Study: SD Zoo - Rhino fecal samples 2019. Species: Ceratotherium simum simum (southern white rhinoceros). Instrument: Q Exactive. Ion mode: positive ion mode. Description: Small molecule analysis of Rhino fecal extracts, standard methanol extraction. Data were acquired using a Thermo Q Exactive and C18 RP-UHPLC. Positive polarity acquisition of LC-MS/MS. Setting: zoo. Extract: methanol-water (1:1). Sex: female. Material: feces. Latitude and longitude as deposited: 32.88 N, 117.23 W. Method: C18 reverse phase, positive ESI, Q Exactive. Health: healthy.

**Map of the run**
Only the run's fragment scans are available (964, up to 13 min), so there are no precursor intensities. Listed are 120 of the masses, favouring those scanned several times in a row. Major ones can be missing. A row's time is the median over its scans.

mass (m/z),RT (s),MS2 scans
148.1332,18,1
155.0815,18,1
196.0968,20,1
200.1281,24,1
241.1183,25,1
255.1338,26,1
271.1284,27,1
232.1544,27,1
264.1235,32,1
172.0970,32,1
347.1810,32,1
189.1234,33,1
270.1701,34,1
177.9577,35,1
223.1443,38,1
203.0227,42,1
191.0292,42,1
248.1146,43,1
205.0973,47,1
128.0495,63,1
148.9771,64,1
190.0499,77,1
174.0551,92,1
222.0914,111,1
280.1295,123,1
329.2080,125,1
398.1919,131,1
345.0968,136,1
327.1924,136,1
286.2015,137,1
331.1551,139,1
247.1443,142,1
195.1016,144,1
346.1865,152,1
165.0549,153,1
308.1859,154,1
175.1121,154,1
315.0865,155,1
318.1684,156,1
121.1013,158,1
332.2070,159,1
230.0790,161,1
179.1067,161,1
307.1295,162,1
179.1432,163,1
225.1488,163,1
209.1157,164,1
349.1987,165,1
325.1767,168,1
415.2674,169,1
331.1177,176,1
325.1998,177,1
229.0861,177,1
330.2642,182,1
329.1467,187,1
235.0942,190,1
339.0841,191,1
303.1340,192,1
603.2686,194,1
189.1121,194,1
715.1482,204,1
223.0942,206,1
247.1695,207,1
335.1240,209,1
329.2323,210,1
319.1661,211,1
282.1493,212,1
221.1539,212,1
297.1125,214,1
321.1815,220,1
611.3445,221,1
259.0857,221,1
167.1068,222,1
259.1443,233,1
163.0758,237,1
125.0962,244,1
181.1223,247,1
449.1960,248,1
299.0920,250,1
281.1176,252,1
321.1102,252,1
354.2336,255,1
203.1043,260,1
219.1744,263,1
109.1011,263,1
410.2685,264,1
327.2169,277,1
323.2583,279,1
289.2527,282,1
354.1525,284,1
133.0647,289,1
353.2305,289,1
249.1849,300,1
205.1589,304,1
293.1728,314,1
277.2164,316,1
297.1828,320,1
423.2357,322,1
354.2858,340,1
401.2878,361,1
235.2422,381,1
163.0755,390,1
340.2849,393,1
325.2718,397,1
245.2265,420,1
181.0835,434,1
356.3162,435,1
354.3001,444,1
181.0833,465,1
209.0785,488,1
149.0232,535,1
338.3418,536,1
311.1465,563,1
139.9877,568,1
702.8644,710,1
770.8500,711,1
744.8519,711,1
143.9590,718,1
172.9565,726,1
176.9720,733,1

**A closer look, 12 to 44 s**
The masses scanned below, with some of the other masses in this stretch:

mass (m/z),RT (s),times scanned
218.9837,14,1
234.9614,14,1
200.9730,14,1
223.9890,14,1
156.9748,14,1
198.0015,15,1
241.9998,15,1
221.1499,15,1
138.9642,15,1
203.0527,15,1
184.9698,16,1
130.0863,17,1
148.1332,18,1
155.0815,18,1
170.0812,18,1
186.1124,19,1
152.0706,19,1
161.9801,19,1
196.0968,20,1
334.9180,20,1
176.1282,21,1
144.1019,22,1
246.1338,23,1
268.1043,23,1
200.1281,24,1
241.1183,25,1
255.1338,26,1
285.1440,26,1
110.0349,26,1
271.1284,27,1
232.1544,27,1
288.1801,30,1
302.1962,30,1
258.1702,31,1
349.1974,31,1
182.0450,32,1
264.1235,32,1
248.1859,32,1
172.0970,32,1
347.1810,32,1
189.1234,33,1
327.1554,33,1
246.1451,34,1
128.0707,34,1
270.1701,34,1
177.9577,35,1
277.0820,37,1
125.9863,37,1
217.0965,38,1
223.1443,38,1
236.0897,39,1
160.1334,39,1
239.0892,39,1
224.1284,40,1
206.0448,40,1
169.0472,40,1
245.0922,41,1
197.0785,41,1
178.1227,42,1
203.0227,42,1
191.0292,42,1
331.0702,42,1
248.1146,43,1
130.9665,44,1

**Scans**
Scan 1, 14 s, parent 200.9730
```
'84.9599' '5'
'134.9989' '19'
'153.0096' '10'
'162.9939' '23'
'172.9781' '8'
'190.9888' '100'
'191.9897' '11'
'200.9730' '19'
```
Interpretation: Probably not a sample metabolite as such: calcium adduct ion, CaC8H3NO3+.

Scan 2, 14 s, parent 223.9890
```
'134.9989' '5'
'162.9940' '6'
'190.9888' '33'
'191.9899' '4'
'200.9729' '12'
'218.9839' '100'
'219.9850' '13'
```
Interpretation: Likely metal adduct ion.

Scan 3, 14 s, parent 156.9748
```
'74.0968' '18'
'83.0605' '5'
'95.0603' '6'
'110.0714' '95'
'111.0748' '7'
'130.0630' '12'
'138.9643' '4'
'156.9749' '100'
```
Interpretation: Best ion formula, uncertain: C3H2NaO6+. Possibly formed in the source.

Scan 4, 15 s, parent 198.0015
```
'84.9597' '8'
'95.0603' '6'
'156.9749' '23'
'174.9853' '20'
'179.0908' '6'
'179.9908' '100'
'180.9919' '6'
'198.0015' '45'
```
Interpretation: C5H5NNaO6+; most likely C5H5NO6 as [M+Na]+. No structure assigned.
Peak formulas, by exact mass:
  156.9749 C3H2NaO6+ (loss of C2H3N)
  179.9908 C5H3NNaO5+ (loss of H2O)
  198.0015 C5H5NNaO6+ (precursor)
Chance of each structure for C5H5NO6 [M+Na]+:
  N=C(C(=O)O)C(C(=O)O)C(=O)O (in silico) 0.11
  O=C1NC(=O)C(O)(O)C(O)=C1O (in silico) 0.04
  not listed 0.85

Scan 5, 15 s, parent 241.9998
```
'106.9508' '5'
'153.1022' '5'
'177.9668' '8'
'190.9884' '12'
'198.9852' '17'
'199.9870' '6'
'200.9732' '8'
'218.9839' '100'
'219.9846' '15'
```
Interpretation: Likely inorganic or metal-containing ion.

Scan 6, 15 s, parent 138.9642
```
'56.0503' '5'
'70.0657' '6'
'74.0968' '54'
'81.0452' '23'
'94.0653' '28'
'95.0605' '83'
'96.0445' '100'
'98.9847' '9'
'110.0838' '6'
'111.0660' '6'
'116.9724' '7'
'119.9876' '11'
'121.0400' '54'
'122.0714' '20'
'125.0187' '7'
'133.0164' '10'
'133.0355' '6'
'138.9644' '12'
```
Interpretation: Not annotated.

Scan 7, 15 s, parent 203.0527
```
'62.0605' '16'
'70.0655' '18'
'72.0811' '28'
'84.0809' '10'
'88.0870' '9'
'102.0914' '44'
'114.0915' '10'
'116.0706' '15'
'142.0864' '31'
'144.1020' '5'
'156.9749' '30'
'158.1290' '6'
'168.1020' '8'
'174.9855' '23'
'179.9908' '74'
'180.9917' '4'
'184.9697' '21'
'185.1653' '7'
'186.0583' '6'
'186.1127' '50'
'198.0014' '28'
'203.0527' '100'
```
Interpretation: Unknown.

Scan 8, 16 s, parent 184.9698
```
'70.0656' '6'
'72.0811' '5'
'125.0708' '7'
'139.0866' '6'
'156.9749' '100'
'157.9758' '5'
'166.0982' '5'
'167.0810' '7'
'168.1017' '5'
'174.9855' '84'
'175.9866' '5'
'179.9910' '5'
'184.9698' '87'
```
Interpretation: Likely inorganic or metal-containing ion. A better scan would help confirm this.

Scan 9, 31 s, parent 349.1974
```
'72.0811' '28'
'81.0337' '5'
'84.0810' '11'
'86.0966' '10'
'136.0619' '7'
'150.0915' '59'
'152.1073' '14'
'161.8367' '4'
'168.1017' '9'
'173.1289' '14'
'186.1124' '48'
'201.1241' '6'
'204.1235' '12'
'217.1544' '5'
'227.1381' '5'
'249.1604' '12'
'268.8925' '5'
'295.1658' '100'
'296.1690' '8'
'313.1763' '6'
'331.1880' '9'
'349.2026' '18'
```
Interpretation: C15H29N2O7+; most likely C15H28N2O7 as [M+H]+. No structure assigned. Likely class: Carboxylic acids and derivatives.
Peak formulas, by exact mass:
  72.0811 C4H10N+
  81.0337 C5H5O+
  84.0810 C5H10N+
  86.0966 C5H12N+
  150.0915 C9H12NO+
  152.1073 C9H14NO+ (loss of C6H15NO6)
  168.1017 C9H14NO2+ (loss of C6H15NO5)
  173.1289 C8H17N2O2+ (loss of C7H12O5)
  186.1124 C9H16NO3+ (loss of C6H13NO4)
  201.1241 C9H17N2O3+ (loss of C6H12O4)
  204.1235 C9H18NO4+ (loss of C6H11NO3)
  217.1544 C10H21N2O3+ (loss of C5H8O4)
  249.1604 C14H21N2O2+
  295.1658 C15H23N2O4+ (loss of 3 H2O)
  313.1763 C15H25N2O5+ (loss of 2 H2O)

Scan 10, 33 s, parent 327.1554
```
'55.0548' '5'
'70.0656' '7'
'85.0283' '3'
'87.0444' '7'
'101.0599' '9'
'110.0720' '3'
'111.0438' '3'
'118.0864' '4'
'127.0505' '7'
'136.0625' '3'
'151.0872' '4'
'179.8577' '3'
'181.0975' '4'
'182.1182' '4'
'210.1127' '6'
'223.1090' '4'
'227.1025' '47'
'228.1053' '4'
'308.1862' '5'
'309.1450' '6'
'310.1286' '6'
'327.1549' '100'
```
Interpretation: Composition C15H23N2O6+; not identified further.
Peak formulas, by exact mass:
  55.0548 C4H7+
  70.0656 C4H8N+
  85.0283 C4H5O2+
  87.0444 C4H7O2+
  101.0599 C5H9O2+
  111.0438 C6H7O2+
  118.0864 C5H12NO2+
  127.0505 C5H7N2O2+
  151.0872 C8H11N2O+ (loss of C7H12O5)
  181.0975 C9H13N2O2+ (loss of C6H10O4)
  182.1182 C10H16NO2+ (loss of C5H7NO4)
  210.1127 C11H16NO3+ (loss of C4H7NO3)
  227.1025 C10H15N2O4+ (loss of C5H8O2)
  309.1450 C15H21N2O5+ (loss of H2O)
  310.1286 C15H20NO6+ (loss of NH3)
  327.1549 C15H23N2O6+ (precursor)

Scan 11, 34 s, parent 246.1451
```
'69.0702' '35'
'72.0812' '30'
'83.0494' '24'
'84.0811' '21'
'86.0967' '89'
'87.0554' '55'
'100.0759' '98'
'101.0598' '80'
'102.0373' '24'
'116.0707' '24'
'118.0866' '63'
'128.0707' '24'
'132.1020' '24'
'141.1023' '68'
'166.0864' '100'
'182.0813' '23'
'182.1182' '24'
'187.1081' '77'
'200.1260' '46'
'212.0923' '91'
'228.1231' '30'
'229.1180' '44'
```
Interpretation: C10H20N3O4+; most likely C10H19N3O4 as [M+H]+. No structure assigned.
Peak formulas, by exact mass:
  69.0702 C5H9+ (loss of C5H11N3O4)
  72.0812 C4H10N+ (loss of C6H10N2O4)
  83.0494 C5H7O+ (loss of C5H13N3O3)
  84.0811 C5H10N+ (loss of C5H10N2O4)
  86.0967 C5H12N+ (loss of C5H8N2O4)
  87.0554 C3H7N2O+ (loss of C7H13NO3)
  100.0759 C5H10NO+ (loss of C5H10N2O3)
  101.0598 C5H9O2+ (loss of C5H11N3O2)
  116.0707 C5H10NO2+ (loss of C5H10N2O2)
  118.0866 C5H12NO2+ (loss of C5H8N2O2)
  128.0707 C6H10NO2+ (loss of C4H10N2O2)
  132.1020 C6H14NO2+ (loss of C4H6N2O2)
  141.1023 C7H13N2O+ (loss of C3H7NO3)
  166.0864 C9H12NO2+
  182.0813 C9H12NO3+
  187.1081 C8H15N2O3+ (loss of C2H5NO)
  229.1180 C10H17N2O4+ (loss of NH3)
Chance of each structure for C10H19N3O4 [M+H]+:
  Asparaginyl-Isoleucine, CCC(C)C(NC(=O)C(N)CC(N)=O)C(=O)O 0.06
  Asn-Leu, CC(C)CC(NC(=O)C(N)CC(N)=O)C(=O)O 0.05
  not listed 0.89

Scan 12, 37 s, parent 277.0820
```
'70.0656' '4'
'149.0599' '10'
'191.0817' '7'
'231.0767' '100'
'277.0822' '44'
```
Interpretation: C13H13N2O5+; most likely C13H12N2O5 as [M+H]+. No structure assigned.
Peak formulas, by exact mass:
  70.0656 C4H8N+
  149.0599 C9H9O2+ (loss of C4H4N2O3)
  191.0817 C10H11N2O2+ (loss of C3H2O3)
  231.0767 C12H11N2O3+ (loss of CH2O2)
  277.0822 C13H13N2O5+ (precursor)

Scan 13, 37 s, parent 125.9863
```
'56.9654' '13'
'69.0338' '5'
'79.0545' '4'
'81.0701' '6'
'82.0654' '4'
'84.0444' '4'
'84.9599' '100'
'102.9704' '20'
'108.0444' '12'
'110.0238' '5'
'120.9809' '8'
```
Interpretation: Probably not a sample metabolite as such: calcium adduct ion, CaC3H4NO2+.

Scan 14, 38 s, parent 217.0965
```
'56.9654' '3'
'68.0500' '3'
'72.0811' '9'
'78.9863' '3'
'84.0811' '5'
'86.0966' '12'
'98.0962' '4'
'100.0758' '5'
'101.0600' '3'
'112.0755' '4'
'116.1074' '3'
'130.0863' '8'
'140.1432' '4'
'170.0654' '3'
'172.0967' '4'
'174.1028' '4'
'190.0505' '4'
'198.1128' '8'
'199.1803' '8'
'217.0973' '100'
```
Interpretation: Best ion formula, uncertain: C12H13N2O2+. A better scan would help confirm this.

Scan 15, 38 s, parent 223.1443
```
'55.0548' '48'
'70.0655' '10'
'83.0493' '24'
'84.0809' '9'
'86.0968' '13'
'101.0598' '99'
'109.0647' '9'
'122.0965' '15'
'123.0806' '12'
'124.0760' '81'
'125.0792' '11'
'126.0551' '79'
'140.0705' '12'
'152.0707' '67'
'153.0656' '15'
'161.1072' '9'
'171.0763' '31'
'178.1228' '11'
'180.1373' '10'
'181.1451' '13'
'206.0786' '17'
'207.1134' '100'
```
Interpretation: Best ion formula, uncertain: C12H19N2O2+.
Peak formulas, by exact mass:
  55.0548 C4H7+ (loss of C8H12N2O2)
  70.0655 C4H8N+ (loss of C8H11NO2)
  83.0493 C5H7O+ (loss of C7H12N2O)
  84.0809 C5H10N+ (loss of C7H9NO2)
  86.0968 C5H12N+ (loss of C7H7NO2)
  101.0598 C5H9O2+ (loss of C7H10N2)
  109.0647 C7H9O+ (loss of C5H10N2O)
  122.0965 C8H12N+ (loss of C4H7NO2)
  123.0806 C8H11O+ (loss of C4H8N2O)
  124.0760 C7H10NO+ (loss of C5H9NO)
  126.0551 C6H8NO2+ (loss of C6H11N)
  140.0705 C7H10NO2+ (loss of C5H9N)
  152.0707 C8H10NO2+ (loss of C4H9N)
  153.0656 C7H9N2O2+ (loss of C5H10)
  161.1072 C10H13N2+ (loss of C2H6O2)
  178.1228 C11H16NO+ (loss of CH3NO)
  207.1134 C11H15N2O2+ (loss of CH4)

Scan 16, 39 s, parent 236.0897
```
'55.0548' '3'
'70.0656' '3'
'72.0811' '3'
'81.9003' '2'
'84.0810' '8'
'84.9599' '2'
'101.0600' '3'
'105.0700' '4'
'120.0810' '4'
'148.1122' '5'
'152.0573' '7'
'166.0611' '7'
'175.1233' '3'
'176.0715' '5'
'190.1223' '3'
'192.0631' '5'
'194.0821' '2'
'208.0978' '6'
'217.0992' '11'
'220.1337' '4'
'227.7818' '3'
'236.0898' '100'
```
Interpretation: Best ion formula, uncertain: C10H15NNaO4+. A better scan would help confirm this.
Peak formulas, by exact mass:
  55.0548 C4H7+ (loss of C6H8NNaO4)
  70.0656 C4H8N+ (loss of C6H7NaO4)
  72.0811 C4H10N+ (loss of C6H5NaO4)
  84.0810 C5H10N+ (loss of C5H5NaO4)
  101.0600 C5H9O2+ (loss of C5H6NNaO2)
  105.0700 C8H9+ (loss of C2H6NNaO4)
  120.0810 C8H10N+ (loss of C2H5NaO4)
  176.0715 C10H10NO2+
  192.0631 C8H11NNaO3+ (loss of C2H4O)
  194.0821 C10H12NO3+
  236.0898 C10H15NNaO4+ (precursor)

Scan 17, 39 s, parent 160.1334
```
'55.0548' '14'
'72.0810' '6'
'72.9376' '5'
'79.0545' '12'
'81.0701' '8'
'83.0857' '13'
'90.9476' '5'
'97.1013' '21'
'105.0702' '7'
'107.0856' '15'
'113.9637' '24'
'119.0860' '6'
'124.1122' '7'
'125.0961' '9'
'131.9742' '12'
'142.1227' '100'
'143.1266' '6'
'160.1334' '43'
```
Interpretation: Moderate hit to 8-aminooctanoic acid, NCCCCCCCC(=O)O; C8H17NO2 as [M+H]+. The formula is firmer than the structure.
Peak formulas, by exact mass:
  55.0548 C4H7+ (loss of C4H11NO2)
  79.0545 C6H7+
  81.0701 C6H9+
  83.0857 C6H11+ (loss of C2H7NO2)
  97.1013 C7H13+ (loss of CH5NO2)
  107.0856 C8H11+ (loss of 2 H2O + NH3)
  124.1122 C8H14N+ (loss of 2 H2O)
  125.0961 C8H13O+ (loss of H2O + NH3)
  142.1227 C8H16NO+ (loss of H2O)
  160.1334 C8H18NO2+ (precursor)

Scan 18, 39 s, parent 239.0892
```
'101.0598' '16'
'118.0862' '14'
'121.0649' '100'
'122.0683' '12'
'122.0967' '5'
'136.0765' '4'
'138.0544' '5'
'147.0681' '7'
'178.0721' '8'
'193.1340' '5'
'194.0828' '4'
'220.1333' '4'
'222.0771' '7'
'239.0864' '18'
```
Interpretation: Best ion formula, uncertain: C10H16NaO5+. This ion alone may not settle the call.
Peak formulas, by exact mass:
  101.0598 C5H9O2+ (loss of C5H7NaO3)
  121.0649 C8H9O+
  239.0864 C10H16NaO5+ (precursor)

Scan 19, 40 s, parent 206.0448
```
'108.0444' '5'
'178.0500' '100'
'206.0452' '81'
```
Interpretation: C10H8NO4+; most likely C10H7NO4 as [M+H]+. No structure assigned.
Peak formulas, by exact mass:
  108.0444 C6H6NO+ (loss of C4H2O3)
  178.0500 C9H8NO3+ (loss of CO)
  206.0452 C10H8NO4+ (precursor)

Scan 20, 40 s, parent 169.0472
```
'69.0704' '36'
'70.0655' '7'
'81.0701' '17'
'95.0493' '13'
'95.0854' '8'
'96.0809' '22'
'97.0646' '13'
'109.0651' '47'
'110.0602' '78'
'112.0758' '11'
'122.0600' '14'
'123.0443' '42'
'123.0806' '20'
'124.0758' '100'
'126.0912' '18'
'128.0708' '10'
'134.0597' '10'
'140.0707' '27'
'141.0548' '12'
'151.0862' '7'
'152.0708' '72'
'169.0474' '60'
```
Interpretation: Best ion formula, uncertain: C6H10NaO4+. Much of the strong signal is not assigned to this ion.

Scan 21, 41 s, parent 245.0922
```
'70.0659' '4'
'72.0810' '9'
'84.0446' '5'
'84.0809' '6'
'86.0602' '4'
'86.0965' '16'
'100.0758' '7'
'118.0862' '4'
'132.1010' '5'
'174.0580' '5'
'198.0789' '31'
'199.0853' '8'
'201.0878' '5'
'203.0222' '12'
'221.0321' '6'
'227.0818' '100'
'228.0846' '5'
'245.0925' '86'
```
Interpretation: Composition C13H13N2O3+; not identified further.
Peak formulas, by exact mass:
  70.0659 C4H8N+ (loss of C9H5NO3)
  84.0446 C4H6NO+ (loss of C9H7NO2)
  86.0602 C4H8NO+ (loss of C9H5NO2)
  198.0789 C12H10N2O+•
  227.0818 C13H11N2O2+ (loss of H2O)
  245.0925 C13H13N2O3+ (precursor)

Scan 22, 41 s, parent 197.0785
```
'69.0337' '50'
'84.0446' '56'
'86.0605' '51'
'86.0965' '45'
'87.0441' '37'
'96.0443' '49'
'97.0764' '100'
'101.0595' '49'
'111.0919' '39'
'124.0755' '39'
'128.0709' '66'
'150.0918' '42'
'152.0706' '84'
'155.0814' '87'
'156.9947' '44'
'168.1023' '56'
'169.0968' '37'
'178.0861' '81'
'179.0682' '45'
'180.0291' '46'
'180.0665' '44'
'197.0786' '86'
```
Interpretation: Precursor loses H2O to 179.0682. By mass alone: 155.0814 C7H11N2O2+, 152.0706 C8H10NO2+, 128.0709 C6H10NO2+, 124.0755 C7H10NO+, 101.0595 C5H9O2+, 87.0441 C4H7O2+, 86.0605 C4H8NO+, 69.0337 C4H5O+.

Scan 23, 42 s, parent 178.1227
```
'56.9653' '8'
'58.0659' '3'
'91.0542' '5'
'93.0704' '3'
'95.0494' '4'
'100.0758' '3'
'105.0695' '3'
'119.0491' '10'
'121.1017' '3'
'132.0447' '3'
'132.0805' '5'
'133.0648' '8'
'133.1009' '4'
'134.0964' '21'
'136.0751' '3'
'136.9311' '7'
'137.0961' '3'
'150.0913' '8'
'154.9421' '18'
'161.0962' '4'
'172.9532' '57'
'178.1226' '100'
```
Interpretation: Best ion formula, uncertain: C11H16NO+.

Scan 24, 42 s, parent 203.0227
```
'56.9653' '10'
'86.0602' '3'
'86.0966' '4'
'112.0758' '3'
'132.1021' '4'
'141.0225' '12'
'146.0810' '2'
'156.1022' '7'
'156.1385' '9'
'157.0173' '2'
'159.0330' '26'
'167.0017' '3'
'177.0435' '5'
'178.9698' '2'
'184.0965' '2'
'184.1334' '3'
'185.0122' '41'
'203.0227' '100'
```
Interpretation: Probably not a sample metabolite as such: calcium adduct ion, CaC6H11O5+.

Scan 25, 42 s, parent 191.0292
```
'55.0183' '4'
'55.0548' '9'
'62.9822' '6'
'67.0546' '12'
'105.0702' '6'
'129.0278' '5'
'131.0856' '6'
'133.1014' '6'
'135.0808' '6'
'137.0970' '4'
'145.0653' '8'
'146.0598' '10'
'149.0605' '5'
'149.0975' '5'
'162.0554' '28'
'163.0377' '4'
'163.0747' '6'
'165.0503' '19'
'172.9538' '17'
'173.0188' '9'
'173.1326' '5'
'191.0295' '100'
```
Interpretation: Precursor loses H2O to 173.0188.

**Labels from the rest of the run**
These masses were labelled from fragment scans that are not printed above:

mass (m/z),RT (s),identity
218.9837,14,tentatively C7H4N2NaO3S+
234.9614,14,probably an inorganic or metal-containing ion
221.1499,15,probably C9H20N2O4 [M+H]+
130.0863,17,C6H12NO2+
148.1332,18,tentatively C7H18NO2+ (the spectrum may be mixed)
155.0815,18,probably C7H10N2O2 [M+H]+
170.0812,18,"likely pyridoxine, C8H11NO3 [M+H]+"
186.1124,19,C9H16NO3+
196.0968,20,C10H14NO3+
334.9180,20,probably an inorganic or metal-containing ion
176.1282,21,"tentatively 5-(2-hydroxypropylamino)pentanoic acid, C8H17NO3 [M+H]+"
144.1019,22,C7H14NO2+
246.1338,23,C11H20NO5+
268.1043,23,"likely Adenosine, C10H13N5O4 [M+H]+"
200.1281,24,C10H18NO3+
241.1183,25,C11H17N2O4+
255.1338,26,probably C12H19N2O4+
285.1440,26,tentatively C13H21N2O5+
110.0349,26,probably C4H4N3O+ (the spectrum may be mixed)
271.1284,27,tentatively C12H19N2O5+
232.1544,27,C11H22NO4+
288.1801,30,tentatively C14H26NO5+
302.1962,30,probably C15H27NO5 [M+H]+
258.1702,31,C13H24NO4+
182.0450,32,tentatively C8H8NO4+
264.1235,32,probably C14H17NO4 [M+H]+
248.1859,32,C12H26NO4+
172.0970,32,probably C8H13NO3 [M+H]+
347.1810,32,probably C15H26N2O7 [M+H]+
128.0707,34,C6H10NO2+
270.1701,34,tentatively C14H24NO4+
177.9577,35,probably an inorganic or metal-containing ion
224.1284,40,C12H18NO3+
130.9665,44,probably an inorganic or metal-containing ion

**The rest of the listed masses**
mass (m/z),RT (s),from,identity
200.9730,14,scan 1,probably a calcium adduct ion
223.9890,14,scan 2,probably a metal adduct ion
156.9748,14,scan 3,tentatively C3H2NaO6+
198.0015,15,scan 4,probably C5H5NO6 [M+Na]+
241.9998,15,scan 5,probably an inorganic or metal-containing ion
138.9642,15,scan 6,unassigned
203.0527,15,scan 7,unassigned
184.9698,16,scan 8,probably an inorganic or metal-containing ion
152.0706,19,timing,probably [M+H-H2O]+ of the molecule that gives 170.0812 (likely pyridoxine)
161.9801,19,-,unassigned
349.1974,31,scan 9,probably C15H28N2O7 [M+H]+
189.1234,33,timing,probably [M+NH4]+ of the molecule that gives 172.0970 (C8H13NO3)
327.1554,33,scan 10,C15H23N2O6+
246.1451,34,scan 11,probably C10H19N3O4 [M+H]+
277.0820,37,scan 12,probably C13H12N2O5 [M+H]+
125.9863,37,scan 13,probably a calcium adduct ion
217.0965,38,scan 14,tentatively C12H13N2O2+
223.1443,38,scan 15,tentatively C12H19N2O2+
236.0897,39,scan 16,tentatively C10H15NNaO4+
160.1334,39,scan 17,"tentatively 8-aminooctanoic acid or an isomer, C8H17NO2 [M+H]+"
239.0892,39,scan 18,tentatively C10H16NaO5+
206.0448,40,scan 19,probably C10H7NO4 [M+H]+
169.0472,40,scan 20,tentatively C6H10NaO4+ (the spectrum may be mixed)
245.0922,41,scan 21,C13H13N2O3+
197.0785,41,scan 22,unassigned
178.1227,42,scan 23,tentatively C11H16NO+
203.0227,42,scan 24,probably a calcium adduct ion
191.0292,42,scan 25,unassigned
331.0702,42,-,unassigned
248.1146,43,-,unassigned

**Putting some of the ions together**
- At 18 s, 2 masses probably come from one molecule, likely pyridoxine (C8H11NO3): 170.0812 [M+H]+ and 152.0706 [M+H-H2O]+.
- At 32 s, 2 masses probably come from one molecule, C8H13NO3: 172.0970 [M+H]+ and 189.1234 [M+NH4]+.